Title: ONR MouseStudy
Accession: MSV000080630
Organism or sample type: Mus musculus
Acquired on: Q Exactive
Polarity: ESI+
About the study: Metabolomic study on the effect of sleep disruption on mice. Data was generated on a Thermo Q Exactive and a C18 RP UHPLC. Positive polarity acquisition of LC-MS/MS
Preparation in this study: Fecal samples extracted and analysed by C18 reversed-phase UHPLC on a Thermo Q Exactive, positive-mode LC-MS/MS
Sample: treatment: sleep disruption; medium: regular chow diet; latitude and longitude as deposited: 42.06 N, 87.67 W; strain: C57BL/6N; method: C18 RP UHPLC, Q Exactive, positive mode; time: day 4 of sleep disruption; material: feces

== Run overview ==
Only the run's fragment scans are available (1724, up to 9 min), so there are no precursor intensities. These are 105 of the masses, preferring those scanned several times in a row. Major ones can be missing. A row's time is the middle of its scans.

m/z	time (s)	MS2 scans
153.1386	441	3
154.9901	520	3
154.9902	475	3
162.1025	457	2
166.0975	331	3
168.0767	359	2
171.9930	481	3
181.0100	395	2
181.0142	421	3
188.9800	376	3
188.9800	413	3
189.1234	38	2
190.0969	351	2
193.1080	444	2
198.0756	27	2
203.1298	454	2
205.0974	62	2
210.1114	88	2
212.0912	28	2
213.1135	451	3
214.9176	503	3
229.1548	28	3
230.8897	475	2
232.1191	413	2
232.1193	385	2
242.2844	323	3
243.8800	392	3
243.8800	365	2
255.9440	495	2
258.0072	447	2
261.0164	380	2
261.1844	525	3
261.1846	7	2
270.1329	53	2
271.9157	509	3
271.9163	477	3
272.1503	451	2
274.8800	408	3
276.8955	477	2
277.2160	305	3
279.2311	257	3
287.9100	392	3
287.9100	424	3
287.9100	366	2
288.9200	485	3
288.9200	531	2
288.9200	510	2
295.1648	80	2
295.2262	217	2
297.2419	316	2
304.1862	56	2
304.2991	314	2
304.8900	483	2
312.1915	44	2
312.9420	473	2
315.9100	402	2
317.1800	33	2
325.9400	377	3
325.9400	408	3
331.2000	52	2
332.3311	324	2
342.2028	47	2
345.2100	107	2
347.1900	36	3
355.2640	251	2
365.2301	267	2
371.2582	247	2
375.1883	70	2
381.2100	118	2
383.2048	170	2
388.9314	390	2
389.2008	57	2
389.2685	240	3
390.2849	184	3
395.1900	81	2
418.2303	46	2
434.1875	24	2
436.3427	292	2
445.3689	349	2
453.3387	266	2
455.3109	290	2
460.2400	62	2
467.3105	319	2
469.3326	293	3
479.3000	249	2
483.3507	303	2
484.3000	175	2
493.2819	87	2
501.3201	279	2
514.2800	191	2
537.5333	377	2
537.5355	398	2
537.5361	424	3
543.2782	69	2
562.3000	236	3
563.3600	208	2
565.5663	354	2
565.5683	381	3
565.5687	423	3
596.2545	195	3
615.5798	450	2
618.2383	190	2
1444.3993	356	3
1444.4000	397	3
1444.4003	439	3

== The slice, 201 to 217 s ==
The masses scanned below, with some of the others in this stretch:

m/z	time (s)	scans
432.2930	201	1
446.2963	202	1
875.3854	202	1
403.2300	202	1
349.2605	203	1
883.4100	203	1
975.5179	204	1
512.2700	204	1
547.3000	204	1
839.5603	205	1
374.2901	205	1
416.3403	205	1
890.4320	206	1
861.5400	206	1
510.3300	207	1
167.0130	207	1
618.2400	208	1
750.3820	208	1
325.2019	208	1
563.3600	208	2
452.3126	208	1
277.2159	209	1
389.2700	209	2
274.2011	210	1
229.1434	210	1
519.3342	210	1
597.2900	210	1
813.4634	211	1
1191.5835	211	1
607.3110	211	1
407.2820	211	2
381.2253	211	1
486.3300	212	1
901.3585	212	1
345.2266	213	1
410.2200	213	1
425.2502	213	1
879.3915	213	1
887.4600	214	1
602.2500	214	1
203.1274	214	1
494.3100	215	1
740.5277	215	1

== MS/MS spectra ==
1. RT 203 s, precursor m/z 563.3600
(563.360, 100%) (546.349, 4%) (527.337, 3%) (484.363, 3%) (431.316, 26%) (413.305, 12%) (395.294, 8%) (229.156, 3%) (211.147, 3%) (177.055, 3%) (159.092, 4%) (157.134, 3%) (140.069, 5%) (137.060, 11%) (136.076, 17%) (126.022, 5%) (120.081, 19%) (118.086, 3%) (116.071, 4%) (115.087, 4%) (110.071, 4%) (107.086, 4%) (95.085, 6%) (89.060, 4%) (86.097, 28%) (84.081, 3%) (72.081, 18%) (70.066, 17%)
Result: Neutral losses: 2 H2O to 527.337, C5H8O4 to 431.316. Fragments with one fitting formula: 120.081 C8H10N+, 118.086 C5H12NO2+, 116.071 C5H10NO2+, 115.087 C5H11N2O+, 107.086 C8H11+, 95.085 C7H11+, 89.060 C4H9O2+, 86.097 C5H12N+, 84.081 C5H10N+, 72.081 C4H10N+, 70.066 C4H8N+. Often a marker: 120.081 (phenylalanine immonium), 86.097 (leucine or isoleucine immonium), 70.066 (proline immonium); isomers are possible. Formula candidates: C33H47N4O4+, score 0.15.

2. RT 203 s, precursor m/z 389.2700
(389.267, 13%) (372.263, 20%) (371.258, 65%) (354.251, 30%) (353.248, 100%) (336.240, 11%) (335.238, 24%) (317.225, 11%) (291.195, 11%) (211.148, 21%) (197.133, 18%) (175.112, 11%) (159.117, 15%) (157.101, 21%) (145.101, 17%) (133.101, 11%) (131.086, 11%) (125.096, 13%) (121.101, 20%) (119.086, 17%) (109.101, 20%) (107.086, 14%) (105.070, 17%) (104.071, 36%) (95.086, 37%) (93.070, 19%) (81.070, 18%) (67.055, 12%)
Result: Ion formula probably C24H37O4+. (p = 0.76). Likely class: Steroids and steroid derivatives.
Fragment ions:
- 67.055 C5H7+
- 81.070 C6H9+
- 93.070 C7H9+
- 95.086 C7H11+
- 105.070 C8H9+
- 107.086 C8H11+
- 109.101 C8H13+
- 119.086 C9H11+
- 121.101 C9H13+
- 125.096 C8H13O+
- 131.086 C10H11+
- 133.101 C10H13+
- 145.101 C11H13+
- 157.101 C12H13+
- 159.117 C12H15+
- 175.112 C12H15O+
- 197.133 C15H17+ (loss of C9H20O4)
- 211.148 C16H19+ (loss of C8H18O4)
- 291.195 C18H27O3+ (loss of C6H10O)
- 317.225 C24H29+
- 335.238 C24H31O+ (loss of 3 H2O)
- 353.248 C24H33O2+ (loss of 2 H2O)
- 371.258 C24H35O3+ (loss of H2O)
- 389.267 precursor

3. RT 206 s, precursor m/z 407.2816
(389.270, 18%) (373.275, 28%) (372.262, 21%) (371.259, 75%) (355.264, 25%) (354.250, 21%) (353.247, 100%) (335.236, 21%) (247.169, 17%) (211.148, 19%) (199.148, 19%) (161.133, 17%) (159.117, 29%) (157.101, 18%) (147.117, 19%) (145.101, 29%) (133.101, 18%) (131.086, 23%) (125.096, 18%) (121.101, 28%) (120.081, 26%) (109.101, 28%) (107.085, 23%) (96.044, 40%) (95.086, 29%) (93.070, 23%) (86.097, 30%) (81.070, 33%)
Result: Neutral losses: H2O to 389.270, 2 H2O to 371.259. Fragments with one fitting formula: 161.133 C12H17+, 159.117 C12H15+, 157.101 C12H13+, 147.117 C11H15+, 145.101 C11H13+, 133.101 C10H13+, 131.086 C10H11+, 121.101 C9H13+, 120.081 C8H10N+, 109.101 C8H13+, 107.085 C8H11+, 95.086 C7H11+, 93.070 C7H9+, 86.097 C5H12N+, 81.070 C6H9+. Often a marker: 120.081 (phenylalanine immonium), 86.097 (leucine or isoleucine immonium); isomers are possible. Formula candidates: C23H40N2O2P+, score 0.09.

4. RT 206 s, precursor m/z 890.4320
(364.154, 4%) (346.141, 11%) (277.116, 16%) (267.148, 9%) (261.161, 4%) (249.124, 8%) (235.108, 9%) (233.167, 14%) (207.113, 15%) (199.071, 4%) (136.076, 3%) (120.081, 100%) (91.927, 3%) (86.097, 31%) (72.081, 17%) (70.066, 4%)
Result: Fragments with one fitting formula: 120.081 C8H10N+, 86.097 C5H12N+, 72.081 C4H10N+. Often a marker: 120.081 (phenylalanine immonium), 86.097 (leucine or isoleucine immonium); isomers are possible.

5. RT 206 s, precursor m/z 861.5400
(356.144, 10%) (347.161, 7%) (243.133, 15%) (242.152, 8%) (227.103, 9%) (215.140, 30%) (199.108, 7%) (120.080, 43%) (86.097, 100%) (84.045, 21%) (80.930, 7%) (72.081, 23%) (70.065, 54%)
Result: Fragments with one fitting formula: 120.080 C8H10N+, 86.097 C5H12N+, 84.045 C4H6NO+, 72.081 C4H10N+, 70.065 C4H8N+. Often a marker: 120.080 (phenylalanine immonium), 86.097 (leucine or isoleucine immonium), 84.045 (glutamate or glutamine fragment); isomers are possible.

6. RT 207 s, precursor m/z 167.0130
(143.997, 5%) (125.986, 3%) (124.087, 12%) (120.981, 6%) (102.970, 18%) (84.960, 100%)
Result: Reads as inorganic or metal-containing ion. (p = 0.80)

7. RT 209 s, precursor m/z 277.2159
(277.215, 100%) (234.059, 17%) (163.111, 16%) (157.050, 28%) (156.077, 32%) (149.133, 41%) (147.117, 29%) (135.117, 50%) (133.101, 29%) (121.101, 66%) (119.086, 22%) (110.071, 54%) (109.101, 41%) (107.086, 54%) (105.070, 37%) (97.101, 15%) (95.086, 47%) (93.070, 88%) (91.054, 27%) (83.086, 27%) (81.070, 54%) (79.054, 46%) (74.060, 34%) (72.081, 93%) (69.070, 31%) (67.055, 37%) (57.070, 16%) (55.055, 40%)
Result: Fragments with one fitting formula: 149.133 C11H17+, 147.117 C11H15+, 135.117 C10H15+, 133.101 C10H13+, 121.101 C9H13+, 119.086 C9H11+, 109.101 C8H13+, 107.086 C8H11+, 105.070 C8H9+, 97.101 C7H13+, 95.086 C7H11+, 93.070 C7H9+, 91.054 C7H7+, 83.086 C6H11+, 81.070 C6H9+, 79.054 C6H7+, 74.060 C3H8NO+, 72.081 C4H10N+, 69.070 C5H9+, 67.055 C5H7+, 57.070 C4H9+, 55.055 C4H7+. Often a marker: 91.054 (benzyl or tropylium); isomers are possible.

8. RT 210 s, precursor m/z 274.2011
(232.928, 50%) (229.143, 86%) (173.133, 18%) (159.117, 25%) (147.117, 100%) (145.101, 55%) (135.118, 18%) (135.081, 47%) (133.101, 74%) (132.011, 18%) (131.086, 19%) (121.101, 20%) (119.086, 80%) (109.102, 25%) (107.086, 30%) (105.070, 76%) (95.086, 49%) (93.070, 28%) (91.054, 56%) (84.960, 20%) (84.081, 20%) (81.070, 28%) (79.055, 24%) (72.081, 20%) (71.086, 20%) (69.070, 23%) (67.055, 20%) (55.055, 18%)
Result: Ion formula probably C14H28NO4+. (p = 0.78).
Fragment ions:
- 55.055 C4H7+
- 67.055 C5H7+
- 69.070 C5H9+
- 71.086 C5H11+
- 72.081 C4H10N+
- 79.055 C6H7+
- 81.070 C6H9+ (loss of C8H19NO4)
- 84.081 C5H10N+ (loss of C9H18O4)
- 91.054 C7H7+
- 93.070 C7H9+
- 95.086 C7H11+ (loss of C7H17NO4)
- 105.070 C8H9+
- 107.086 C8H11+
- 109.102 C8H13+ (loss of C6H15NO4)
- 119.086 C9H11+
- 121.101 C9H13+
- 131.086 C10H11+
- 133.101 C10H13+
- 135.081 C9H11O+
- 135.118 C10H15+
- 145.101 C11H13+
- 147.117 C11H15+
- 159.117 C12H15+
- 173.133 C13H17+
- 229.143 C12H21O4+ (loss of C2H7N)

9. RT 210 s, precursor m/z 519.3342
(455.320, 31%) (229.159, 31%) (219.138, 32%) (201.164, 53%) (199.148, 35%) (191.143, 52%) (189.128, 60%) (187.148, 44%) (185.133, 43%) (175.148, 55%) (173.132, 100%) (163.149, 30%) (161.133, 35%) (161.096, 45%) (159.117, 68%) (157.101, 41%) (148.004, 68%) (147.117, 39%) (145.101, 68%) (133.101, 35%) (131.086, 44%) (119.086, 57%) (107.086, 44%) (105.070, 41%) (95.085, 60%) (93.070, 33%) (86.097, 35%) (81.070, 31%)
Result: Neutral losses: CH2O2 + H2O to 455.320. Fragments with one fitting formula: 173.132 C13H17+, 163.149 C12H19+, 161.133 C12H17+, 159.117 C12H15+, 157.101 C12H13+, 147.117 C11H15+, 145.101 C11H13+, 133.101 C10H13+, 131.086 C10H11+, 119.086 C9H11+, 107.086 C8H11+, 105.070 C8H9+, 95.085 C7H11+, 93.070 C7H9+, 86.097 C5H12N+, 81.070 C6H9+. Often a marker: 86.097 (leucine or isoleucine immonium); isomers are possible.

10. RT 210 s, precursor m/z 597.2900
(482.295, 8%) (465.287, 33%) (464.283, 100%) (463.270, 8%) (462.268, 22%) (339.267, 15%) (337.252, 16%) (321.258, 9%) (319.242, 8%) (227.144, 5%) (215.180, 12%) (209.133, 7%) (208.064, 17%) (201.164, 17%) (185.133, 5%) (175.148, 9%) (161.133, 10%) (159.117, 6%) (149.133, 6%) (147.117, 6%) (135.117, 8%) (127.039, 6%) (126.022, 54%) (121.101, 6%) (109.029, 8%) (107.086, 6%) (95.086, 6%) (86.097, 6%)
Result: Tentatively Taurochenodeoxycholic acid 3-sulfate, CC(CCC(=O)NCCS(=O)(=O)O)C1CCC2C3C(O)CC4CC(OS(=O)(=O)O)CCC4(C)C3CCC12C or a related isomer (C26H45NO9S2, [M+NH4]+). (p = 0.58).
Candidates for C26H45NO9S2 [M+NH4]+, with the chance of each:
- Taurochenodeoxycholic acid 3-sulfate, CC(CCC(=O)NCCS(=O)(=O)O)C1CCC2C3C(O)CC4CC(OS(=O)(=O)O)CCC4(C)C3CCC12C 18%
- Taurochenodeoxycholic acid 7-sulfate, CC(CCC(=O)NCCS(=O)(=O)O)C1CCC2C3C(OS(=O)(=O)O)CC4CC(O)CCC4(C)C3CCC12C 4%
- other 78%
Fragment ions:
- 86.097 C5H12N+
- 95.086 C7H11+
- 107.086 C8H11+
- 109.029 C6H5O2+
- 121.101 C9H13+
- 126.022 C2H8NO3S+
- 127.039 C6H7O3+
- 135.117 C10H15+
- 147.117 C11H15+
- 149.133 C11H17+
- 159.117 C12H15+
- 161.133 C12H17+
- 175.148 C13H19+
- 185.133 C14H17+
- 201.164 C15H21+
- 208.064 C7H14NO4S+
- 215.180 C16H23+
- 227.144 C16H19O+
- 339.267 C24H35O+
- 482.295 C23H48NO5S2+ (loss of C3HNO4)

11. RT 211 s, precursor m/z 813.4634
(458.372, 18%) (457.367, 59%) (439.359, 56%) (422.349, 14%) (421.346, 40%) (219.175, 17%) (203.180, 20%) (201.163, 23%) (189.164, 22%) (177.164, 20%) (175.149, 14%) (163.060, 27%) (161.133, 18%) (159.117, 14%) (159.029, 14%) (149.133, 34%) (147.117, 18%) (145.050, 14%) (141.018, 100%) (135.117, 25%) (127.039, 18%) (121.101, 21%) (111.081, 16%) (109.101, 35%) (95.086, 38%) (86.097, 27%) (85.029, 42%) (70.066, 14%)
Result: Fragments with one fitting formula: 161.133 C12H17+, 159.117 C12H15+, 149.133 C11H17+, 147.117 C11H15+, 135.117 C10H15+, 121.101 C9H13+, 109.101 C8H13+, 95.086 C7H11+, 86.097 C5H12N+, 85.029 C4H5O2+, 70.066 C4H8N+. Often a marker: 86.097 (leucine or isoleucine immonium); isomers are possible.

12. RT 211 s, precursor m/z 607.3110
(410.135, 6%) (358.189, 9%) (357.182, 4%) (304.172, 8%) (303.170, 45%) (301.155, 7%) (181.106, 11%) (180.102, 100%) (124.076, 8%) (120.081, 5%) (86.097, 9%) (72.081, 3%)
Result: C33H43N4O7+; most likely C33H42N4O7 as [M+H]+. No structure assigned. (p = 0.87).
Fragment ions:
- 86.097 C5H12N+
- 120.081 C8H10N+
- 124.076 C7H10NO+
- 180.102 C10H14NO2+
- 301.155 C17H21N2O3+
- 303.170 C17H23N2O3+
- 357.182 C20H25N2O4+
- 410.135 C21H20N3O6+ (loss of C12H23NO)

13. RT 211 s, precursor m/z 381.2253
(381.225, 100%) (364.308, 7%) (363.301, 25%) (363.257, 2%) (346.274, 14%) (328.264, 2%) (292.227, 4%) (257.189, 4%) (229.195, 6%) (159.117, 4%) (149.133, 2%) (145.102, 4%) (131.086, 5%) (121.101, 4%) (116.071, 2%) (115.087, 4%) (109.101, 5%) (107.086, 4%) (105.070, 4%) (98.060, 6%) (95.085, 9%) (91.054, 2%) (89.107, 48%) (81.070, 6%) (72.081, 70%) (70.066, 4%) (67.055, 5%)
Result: Ion formula C19H34NaO6+; adduct and structure open. This ion alone may not settle the call. Some main peaks are unassigned, so the spectrum may be mixed.

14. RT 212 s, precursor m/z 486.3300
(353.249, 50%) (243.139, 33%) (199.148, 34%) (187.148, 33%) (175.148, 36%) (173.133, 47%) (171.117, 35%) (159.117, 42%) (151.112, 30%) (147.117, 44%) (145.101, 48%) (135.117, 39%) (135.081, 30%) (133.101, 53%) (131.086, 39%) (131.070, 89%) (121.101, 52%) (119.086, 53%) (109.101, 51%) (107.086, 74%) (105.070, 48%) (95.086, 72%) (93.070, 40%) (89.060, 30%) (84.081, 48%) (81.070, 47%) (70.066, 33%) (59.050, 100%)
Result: Ion formula probably C22H48NO10+. The call may need more than this one scan. (p = 0.55).
Fragment ions:
- 59.050 C3H7O+
- 81.070 C6H9+
- 89.060 C4H9O2+
- 93.070 C7H9+
- 95.086 C7H11+
- 105.070 C8H9+
- 107.086 C8H11+
- 109.101 C8H13+
- 119.086 C9H11+
- 121.101 C9H13+
- 131.070 C6H11O3+
- 131.086 C10H11+
- 133.101 C10H13+
- 135.081 C9H11O+
- 135.117 C10H15+
- 145.101 C11H13+
- 147.117 C11H15+
- 151.112 C10H15O+
- 159.117 C12H15+
- 171.117 C13H15+
- 173.133 C13H17+
- 175.148 C13H19+
- 187.148 C14H19+
- 199.148 C15H19+
- 243.139 C16H19O2+

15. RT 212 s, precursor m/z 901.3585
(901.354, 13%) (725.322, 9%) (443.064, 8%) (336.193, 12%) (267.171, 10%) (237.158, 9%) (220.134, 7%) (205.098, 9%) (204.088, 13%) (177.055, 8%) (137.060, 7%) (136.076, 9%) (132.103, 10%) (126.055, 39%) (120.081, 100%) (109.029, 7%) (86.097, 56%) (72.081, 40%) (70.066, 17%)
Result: Fragments with one fitting formula: 120.081 C8H10N+, 86.097 C5H12N+, 72.081 C4H10N+, 70.066 C4H8N+. Often a marker: 120.081 (phenylalanine immonium), 86.097 (leucine or isoleucine immonium), 70.066 (proline immonium); isomers are possible.

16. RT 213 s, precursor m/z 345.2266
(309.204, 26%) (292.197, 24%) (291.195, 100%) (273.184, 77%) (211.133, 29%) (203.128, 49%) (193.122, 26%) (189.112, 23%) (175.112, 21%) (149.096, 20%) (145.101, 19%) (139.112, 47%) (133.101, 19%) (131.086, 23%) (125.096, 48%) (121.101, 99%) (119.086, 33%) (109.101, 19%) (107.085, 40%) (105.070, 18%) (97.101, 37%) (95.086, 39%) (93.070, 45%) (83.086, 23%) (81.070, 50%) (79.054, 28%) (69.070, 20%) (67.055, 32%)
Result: Neutral losses: 2 H2O to 309.204, 3 H2O to 291.195. Fragments with one fitting formula: 145.101 C11H13+, 133.101 C10H13+, 131.086 C10H11+, 121.101 C9H13+, 119.086 C9H11+, 109.101 C8H13+, 107.085 C8H11+, 105.070 C8H9+, 97.101 C7H13+, 95.086 C7H11+, 93.070 C7H9+, 83.086 C6H11+, 81.070 C6H9+, 79.054 C6H7+, 69.070 C5H9+, 67.055 C5H7+.

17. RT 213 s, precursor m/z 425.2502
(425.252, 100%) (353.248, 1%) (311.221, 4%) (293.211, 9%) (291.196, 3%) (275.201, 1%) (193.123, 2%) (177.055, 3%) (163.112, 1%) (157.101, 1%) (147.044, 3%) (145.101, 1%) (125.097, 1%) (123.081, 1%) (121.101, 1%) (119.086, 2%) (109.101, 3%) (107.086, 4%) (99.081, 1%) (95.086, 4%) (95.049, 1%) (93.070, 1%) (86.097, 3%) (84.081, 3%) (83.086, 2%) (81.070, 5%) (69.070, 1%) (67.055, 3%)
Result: Fragments with one fitting formula: 157.101 C12H13+, 145.101 C11H13+, 121.101 C9H13+, 119.086 C9H11+, 109.101 C8H13+, 107.086 C8H11+, 95.086 C7H11+, 93.070 C7H9+, 86.097 C5H12N+, 84.081 C5H10N+, 83.086 C6H11+, 81.070 C6H9+, 69.070 C5H9+, 67.055 C5H7+. Often a marker: 86.097 (leucine or isoleucine immonium), 84.081 (lysine or pipecolate immonium); isomers are possible.

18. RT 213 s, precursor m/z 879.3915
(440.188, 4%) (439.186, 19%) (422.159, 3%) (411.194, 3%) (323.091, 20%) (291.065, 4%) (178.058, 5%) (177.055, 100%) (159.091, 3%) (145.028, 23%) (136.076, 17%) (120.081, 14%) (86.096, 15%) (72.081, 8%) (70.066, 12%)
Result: Fragments with one fitting formula: 120.081 C8H10N+, 86.096 C5H12N+, 72.081 C4H10N+, 70.066 C4H8N+.

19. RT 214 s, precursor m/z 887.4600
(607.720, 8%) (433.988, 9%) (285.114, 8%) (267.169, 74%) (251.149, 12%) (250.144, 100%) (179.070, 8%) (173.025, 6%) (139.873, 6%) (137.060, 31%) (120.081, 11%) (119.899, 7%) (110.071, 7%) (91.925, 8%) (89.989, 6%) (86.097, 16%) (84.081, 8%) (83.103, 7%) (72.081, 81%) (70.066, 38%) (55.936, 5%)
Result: Fragments with one fitting formula: 120.081 C8H10N+, 86.097 C5H12N+, 84.081 C5H10N+, 72.081 C4H10N+, 70.066 C4H8N+. Often a marker: 86.097 (leucine or isoleucine immonium), 70.066 (proline immonium); isomers are possible.

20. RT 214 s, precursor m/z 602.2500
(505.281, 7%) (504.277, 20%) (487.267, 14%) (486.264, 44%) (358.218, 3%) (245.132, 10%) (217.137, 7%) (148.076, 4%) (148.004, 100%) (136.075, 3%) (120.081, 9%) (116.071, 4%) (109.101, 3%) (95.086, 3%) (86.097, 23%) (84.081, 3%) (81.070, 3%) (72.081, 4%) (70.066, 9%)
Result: Elutes with scan 10, and the two masses fit one molecule, C26H45NO9S2, as [M+NH4]+ there and [M+Na]+ here. Going by this scan only: Fragments with one fitting formula: 120.081 C8H10N+, 86.097 C5H12N+, 70.066 C4H8N+. Often a marker: 86.097 (leucine or isoleucine immonium); isomers are possible.

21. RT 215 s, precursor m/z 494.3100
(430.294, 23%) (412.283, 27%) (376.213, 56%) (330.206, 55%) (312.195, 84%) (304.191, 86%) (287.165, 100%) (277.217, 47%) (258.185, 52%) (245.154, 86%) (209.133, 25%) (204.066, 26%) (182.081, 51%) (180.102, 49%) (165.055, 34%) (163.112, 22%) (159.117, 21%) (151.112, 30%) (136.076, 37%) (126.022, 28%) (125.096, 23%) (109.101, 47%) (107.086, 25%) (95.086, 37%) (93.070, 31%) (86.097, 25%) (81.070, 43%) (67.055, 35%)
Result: C27H44NO7+; most likely C27H43NO7 as [M+H]+. No structure assigned. This scan alone may not settle the call. (p = 0.81).
Fragment ions:
- 67.055 C5H7+
- 81.070 C6H9+
- 86.097 C5H12N+
- 93.070 C7H9+
- 95.086 C7H11+
- 107.086 C8H11+
- 109.101 C8H13+
- 125.096 C8H13O+
- 136.076 C8H10NO+
- 151.112 C10H15O+
- 159.117 C12H15+
- 163.112 C11H15O+
- 165.055 C9H9O3+
- 180.102 C10H14NO2+
- 182.081 C9H12NO3+
- 204.066 C11H10NO3+
- 209.133 C16H17+
- 245.154 C16H21O2+
- 258.185 C17H24NO+
- 277.217 C18H29O2+
- 287.165 C18H23O3+
- 304.191 C18H26NO3+ (loss of C9H18O4)
- 312.195 C17H28O5+•
- 330.206 C20H28NO3+ (loss of C7H16O4)
- 376.213 C21H30NO5+ (loss of C6H14O2)
- 412.283 C26H38NO3+
- 430.294 C26H40NO4+ (loss of CH2O2 + H2O)

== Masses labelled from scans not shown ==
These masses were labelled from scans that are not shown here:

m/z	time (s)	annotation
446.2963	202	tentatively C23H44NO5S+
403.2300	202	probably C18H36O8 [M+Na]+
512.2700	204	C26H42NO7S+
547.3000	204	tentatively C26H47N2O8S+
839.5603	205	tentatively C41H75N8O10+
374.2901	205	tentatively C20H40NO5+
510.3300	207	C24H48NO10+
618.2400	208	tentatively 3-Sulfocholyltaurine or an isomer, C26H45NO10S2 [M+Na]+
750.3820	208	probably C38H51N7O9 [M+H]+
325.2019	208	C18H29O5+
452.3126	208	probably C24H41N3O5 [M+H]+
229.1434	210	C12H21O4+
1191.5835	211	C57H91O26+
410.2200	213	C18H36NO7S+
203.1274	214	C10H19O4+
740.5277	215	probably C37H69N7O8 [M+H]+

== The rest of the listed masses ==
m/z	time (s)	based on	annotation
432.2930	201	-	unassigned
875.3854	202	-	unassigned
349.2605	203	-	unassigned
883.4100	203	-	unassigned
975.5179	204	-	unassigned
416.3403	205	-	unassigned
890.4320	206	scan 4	unassigned
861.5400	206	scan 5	unassigned
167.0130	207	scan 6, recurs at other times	probably an inorganic or metal-containing ion (perhaps background, or a peak's tail)
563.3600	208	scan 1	unassigned
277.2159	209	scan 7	unassigned
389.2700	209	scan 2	tentatively C24H37O4+
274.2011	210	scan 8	tentatively C14H28NO4+
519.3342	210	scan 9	unassigned
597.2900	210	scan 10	tentatively Taurochenodeoxycholic acid 3-sulfate or an isomer, C26H45NO9S2 [M+NH4]+
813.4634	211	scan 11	unassigned
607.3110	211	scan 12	probably C33H42N4O7 [M+H]+
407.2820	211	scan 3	unassigned
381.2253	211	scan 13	probably C19H34NaO6+ (the spectrum may be mixed)
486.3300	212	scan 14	tentatively C22H48NO10+
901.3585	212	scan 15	unassigned
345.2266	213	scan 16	unassigned
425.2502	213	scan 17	unassigned
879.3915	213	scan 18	unassigned
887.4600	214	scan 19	unassigned
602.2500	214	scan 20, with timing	probably [M+Na]+ of the molecule that gives 597.2900 (tentatively Taurochenodeoxycholic acid 3-sulfate or an isomer)
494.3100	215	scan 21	probably C27H43NO7 [M+H]+

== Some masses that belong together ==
- At 210 s, 2 masses probably come from one molecule, tentatively Taurochenodeoxycholic acid 3-sulfate or an isomer (C26H45NO9S2): 597.2900 [M+NH4]+ and 602.2500 [M+Na]+.